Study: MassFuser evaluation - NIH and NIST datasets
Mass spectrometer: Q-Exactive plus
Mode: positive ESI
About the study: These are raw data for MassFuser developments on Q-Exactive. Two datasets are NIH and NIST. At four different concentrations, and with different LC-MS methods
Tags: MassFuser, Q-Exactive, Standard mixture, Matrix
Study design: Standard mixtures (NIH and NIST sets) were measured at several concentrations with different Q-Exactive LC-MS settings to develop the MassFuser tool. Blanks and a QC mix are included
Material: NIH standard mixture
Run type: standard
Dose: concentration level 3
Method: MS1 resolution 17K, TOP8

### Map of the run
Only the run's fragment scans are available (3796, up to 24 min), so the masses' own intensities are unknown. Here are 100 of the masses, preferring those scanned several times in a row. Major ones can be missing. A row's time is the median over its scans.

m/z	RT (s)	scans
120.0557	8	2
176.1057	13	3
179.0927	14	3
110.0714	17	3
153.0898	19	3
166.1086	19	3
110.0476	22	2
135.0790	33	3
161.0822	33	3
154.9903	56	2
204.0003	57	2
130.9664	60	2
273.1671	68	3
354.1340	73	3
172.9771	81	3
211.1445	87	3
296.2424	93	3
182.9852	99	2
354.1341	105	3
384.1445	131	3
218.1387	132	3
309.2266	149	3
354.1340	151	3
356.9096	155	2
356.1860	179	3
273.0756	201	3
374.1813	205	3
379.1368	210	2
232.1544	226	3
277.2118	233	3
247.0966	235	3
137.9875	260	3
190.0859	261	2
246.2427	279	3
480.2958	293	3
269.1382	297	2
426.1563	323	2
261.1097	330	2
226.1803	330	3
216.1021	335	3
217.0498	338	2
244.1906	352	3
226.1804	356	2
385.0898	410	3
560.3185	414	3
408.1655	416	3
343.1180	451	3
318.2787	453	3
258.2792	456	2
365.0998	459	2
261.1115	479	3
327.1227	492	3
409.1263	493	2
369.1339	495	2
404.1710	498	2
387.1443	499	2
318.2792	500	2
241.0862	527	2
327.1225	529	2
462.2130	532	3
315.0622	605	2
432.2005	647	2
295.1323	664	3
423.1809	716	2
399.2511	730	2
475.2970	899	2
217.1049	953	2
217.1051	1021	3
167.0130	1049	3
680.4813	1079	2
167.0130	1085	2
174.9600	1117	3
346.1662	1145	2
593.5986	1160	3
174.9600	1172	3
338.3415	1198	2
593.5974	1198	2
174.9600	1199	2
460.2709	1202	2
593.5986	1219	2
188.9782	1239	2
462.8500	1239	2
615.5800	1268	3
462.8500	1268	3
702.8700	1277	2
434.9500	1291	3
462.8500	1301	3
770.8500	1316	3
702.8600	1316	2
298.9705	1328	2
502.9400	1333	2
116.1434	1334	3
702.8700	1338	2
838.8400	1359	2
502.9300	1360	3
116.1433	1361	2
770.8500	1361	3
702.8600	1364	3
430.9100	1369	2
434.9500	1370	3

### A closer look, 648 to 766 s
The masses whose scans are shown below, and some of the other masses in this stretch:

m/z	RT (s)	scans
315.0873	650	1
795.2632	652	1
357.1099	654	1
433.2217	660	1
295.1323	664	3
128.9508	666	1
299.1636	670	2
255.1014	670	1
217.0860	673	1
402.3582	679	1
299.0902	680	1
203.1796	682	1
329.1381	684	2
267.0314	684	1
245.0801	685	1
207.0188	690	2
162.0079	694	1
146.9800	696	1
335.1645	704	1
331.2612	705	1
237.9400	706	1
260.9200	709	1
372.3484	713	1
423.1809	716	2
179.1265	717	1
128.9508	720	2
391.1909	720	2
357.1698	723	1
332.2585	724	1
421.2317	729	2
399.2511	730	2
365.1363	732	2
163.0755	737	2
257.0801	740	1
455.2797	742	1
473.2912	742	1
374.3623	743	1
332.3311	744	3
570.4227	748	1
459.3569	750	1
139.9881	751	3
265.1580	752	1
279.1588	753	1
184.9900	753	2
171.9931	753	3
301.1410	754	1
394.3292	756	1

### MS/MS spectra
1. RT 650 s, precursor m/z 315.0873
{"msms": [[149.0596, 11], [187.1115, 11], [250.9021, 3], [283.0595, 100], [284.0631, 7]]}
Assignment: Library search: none. Tentative formulas, best first: C17H15O6+, score 0.60. If right, neutral C17H14O6, [M+H]+.

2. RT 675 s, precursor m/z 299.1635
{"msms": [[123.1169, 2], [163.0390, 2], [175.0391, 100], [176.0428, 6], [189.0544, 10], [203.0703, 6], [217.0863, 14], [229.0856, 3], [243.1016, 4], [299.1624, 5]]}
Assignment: C19H23O3+; most likely C19H22O3 as [M+H]+. No structure assigned.
Ranked candidates for C19H22O3 [M+H]+: 27% ostruthin, CC(C)=CCCC(C)=CCc1cc2ccc(=O)oc2cc1O; 20% 8-geranylumbelliferone, CC(C)=CCCC(C)=CCc1c(O)ccc2ccc(=O)oc12; 53% none of these

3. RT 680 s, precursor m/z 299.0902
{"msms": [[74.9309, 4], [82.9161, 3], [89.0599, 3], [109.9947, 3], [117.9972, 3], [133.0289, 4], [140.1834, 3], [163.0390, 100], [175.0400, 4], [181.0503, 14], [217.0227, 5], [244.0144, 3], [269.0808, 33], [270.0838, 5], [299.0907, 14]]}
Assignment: The ion is C17H15O5+.

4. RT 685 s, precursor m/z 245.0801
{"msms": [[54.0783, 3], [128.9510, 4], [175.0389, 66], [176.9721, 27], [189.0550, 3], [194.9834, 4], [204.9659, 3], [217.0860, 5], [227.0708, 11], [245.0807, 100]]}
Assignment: Ion formula probably C14H13O4+. This scan alone may not settle the call.

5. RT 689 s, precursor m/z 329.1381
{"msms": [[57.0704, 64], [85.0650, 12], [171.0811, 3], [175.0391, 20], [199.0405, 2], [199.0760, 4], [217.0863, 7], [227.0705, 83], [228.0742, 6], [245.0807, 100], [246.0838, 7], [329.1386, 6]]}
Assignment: Fragments: 245.0807 C14H13O4+, 227.0705 C14H11O3+, 57.0704 C4H9+. The ion is C19H21O5+. Likely class: Coumarins and derivatives.

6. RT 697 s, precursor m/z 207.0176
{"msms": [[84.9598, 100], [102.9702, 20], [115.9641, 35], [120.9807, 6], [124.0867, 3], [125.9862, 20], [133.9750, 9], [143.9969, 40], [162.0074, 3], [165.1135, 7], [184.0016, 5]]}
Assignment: Reads as inorganic or metal-containing ion.

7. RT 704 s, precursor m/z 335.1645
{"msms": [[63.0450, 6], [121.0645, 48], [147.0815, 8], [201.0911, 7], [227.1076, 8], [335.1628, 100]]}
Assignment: C22H23O3+; most likely C22H22O3 as [M+H]+. No structure assigned. This scan alone may not settle the call.
Ranked candidates for C22H22O3 [M+H]+: 12% COc1ccc(C=CC2=CC(=O)CC(c3ccc(OC)cc3)C2)cc1 (in silico); 11% 2,3-bis[(4-methoxyphenyl)methylidene]cyclohexan-1-one, COc1ccc(C=C2CCCC(=O)C2=Cc2ccc(OC)cc2)cc1; 7% 2,6-bis[(4-methoxyphenyl)methylidene]cyclohexan-1-one, COc1ccc(C=C2CCCC(=Cc3ccc(OC)cc3)C2=O)cc1; 70% none of these

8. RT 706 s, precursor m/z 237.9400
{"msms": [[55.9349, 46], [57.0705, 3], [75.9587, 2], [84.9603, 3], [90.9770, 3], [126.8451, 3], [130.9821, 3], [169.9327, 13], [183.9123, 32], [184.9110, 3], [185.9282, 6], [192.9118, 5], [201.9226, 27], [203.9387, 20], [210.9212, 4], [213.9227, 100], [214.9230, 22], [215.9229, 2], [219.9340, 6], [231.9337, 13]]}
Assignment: Reads as inorganic or metal-containing ion.

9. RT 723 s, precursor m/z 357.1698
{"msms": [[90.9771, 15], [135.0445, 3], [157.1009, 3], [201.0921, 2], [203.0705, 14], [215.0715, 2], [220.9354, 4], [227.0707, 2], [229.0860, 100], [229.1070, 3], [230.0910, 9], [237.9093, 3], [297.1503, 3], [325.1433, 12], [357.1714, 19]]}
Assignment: C21H25O5+; most likely C21H24O5 as [M+H]+. No structure assigned.

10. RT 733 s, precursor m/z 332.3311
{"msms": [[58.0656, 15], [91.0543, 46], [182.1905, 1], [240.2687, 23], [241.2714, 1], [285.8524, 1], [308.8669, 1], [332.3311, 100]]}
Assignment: The ion is C23H42N+.

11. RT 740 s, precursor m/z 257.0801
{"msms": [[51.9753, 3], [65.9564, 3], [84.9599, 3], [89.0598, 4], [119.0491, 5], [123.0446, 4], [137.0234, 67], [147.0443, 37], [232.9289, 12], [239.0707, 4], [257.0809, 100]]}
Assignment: Assigned ions: 147.0443 C9H7O2+, 137.0234 C7H5O3+. Likely isoliquiritigenin, O=C(C=Cc1ccc(O)cc1)c1ccc(O)cc1O or a close isomer (C15H12O4, [M+H]+).
Ranked candidates for C15H12O4 [M+H]+: 21% isoliquiritigenin, O=C(C=Cc1ccc(O)cc1)c1ccc(O)cc1O; 12% Liquiritigenin, O=C1CC(c2ccc(O)cc2)Oc2cc(O)ccc21; 67% none of these

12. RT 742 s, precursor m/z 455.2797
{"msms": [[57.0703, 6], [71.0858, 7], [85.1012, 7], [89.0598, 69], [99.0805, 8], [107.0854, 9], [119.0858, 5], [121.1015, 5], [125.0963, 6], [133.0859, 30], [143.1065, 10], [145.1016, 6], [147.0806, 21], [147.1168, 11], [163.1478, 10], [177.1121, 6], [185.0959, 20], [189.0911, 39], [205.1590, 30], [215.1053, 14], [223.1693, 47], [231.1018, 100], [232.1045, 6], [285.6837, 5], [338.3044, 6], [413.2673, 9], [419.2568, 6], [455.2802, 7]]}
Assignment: C28H39O5+; most likely C28H38O5 as [M+H]+. No structure assigned.
Ranked candidates for C28H38O5 [M+H]+: 8% COc1cc(C)c2c(c1)C=CC(C)(CC(=O)C=C(C)CCCC(C)C(O)C(=O)C=C(C)C)O2; 7% COc1cc(C)c2c(c1)C=CC(C)(CC(=O)CC1(C)CCCC1(C)C(=O)C=CC(C)(C)O)O2; 85% none of these

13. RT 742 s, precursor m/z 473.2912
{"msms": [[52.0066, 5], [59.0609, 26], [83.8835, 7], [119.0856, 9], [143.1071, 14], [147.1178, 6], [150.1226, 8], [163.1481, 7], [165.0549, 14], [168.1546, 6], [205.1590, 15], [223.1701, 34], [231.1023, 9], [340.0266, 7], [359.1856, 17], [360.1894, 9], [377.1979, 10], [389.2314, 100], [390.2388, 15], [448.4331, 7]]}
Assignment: C28H41O6+; most likely C28H40O6 as [M+H]+. No structure assigned.

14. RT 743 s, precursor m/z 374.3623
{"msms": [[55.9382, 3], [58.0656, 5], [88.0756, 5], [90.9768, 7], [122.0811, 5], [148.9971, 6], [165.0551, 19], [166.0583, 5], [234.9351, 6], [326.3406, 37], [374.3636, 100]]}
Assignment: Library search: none. No confident formula.

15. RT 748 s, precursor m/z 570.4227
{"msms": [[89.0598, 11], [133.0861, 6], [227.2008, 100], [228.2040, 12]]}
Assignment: Likely CCCCCCCCCCCC(=O)OCCOCCOCCOCCOCCOCCOCCOCCO or a close isomer (C28H56O10, [M+NH4]+).

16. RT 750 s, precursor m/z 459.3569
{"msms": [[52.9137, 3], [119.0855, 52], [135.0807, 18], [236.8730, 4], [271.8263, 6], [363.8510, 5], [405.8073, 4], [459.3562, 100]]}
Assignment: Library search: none. Tentative formulas, best first: C28H47N2O3+, score 0.10.

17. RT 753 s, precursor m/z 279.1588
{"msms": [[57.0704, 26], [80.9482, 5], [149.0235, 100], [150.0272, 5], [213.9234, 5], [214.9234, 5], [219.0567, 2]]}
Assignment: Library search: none. Tentative formulas, best first: C16H23O4+, score 0.56. If right, neutral C16H22O4, [M+H]+.

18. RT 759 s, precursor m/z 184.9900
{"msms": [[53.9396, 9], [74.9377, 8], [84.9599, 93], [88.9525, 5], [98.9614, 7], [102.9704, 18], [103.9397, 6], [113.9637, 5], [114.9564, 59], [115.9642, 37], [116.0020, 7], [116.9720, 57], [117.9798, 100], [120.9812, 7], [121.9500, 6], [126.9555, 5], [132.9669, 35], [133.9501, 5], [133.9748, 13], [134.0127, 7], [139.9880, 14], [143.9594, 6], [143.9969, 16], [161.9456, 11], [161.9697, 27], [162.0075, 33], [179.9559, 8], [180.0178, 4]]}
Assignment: Reads as inorganic or metal-containing ion.

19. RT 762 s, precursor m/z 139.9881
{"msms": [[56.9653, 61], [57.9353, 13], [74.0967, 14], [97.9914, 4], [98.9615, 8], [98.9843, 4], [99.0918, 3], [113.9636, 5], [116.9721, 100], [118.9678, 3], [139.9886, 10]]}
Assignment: Reads as inorganic or metal-containing ion.

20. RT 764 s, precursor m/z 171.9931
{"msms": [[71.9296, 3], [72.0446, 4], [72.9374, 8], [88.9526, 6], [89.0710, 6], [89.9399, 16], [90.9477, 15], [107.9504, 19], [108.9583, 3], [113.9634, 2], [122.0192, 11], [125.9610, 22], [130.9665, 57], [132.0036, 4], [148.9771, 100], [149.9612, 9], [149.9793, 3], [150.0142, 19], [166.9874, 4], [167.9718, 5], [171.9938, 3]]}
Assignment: Reads as inorganic or metal-containing ion.

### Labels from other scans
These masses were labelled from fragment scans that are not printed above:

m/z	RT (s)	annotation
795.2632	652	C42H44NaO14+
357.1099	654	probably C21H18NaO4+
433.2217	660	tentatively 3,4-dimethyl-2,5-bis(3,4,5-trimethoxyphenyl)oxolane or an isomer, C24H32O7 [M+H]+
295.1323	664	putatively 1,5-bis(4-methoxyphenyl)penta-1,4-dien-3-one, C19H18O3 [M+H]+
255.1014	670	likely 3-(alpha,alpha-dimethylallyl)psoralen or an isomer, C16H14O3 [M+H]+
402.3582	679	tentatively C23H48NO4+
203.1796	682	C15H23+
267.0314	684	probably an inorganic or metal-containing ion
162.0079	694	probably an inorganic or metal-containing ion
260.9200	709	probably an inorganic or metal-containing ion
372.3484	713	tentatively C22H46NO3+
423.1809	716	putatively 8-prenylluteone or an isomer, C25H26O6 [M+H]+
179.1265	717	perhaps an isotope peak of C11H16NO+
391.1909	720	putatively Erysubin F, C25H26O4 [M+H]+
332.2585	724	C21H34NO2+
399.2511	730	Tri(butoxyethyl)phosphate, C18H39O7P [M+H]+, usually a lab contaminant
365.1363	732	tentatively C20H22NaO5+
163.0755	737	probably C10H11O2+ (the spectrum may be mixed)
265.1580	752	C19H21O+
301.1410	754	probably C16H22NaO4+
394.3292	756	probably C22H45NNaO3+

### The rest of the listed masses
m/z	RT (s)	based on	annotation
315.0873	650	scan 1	unknown
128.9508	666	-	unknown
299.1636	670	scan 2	probably C19H22O3 [M+H]+
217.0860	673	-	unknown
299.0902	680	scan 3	C17H15O5+
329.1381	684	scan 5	C19H21O5+
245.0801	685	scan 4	tentatively C14H13O4+
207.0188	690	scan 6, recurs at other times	probably an inorganic or metal-containing ion (perhaps background, or a peak's tail)
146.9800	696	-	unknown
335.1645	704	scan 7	probably C22H22O3 [M+H]+
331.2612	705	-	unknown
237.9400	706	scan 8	probably an inorganic or metal-containing ion
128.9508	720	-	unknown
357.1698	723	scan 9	probably C21H24O5 [M+H]+
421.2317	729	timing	probably [M+Na]+ of the molecule that gives 399.2511 (Tri(butoxyethyl)phosphate), usually a lab contaminant
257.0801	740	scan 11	likely isoliquiritigenin or an isomer, C15H12O4 [M+H]+
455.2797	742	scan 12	probably C28H38O5 [M+H]+
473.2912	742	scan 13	probably C28H40O6 [M+H]+
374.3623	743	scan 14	unknown
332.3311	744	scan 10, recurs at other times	C23H42N+ (perhaps background, or a peak's tail)
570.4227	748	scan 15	likely CCCCCCCCCCCC(=O)OCCOCCOCCOCCOCCOCCOCCOCCO or an isomer, C28H56O10 [M+NH4]+, usually a lab contaminant
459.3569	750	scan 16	unknown
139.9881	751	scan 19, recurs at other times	probably an inorganic or metal-containing ion (perhaps background, or a peak's tail)
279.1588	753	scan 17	unknown
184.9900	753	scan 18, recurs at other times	probably an inorganic or metal-containing ion (perhaps background, or a peak's tail)
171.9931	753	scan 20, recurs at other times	probably an inorganic or metal-containing ion (perhaps background, or a peak's tail)

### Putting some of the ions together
- At 730 s, 2 masses probably come from one molecule, Tri(butoxyethyl)phosphate (C18H39O7P), usually a lab contaminant: 399.2511 [M+H]+ and 421.2317 [M+Na]+.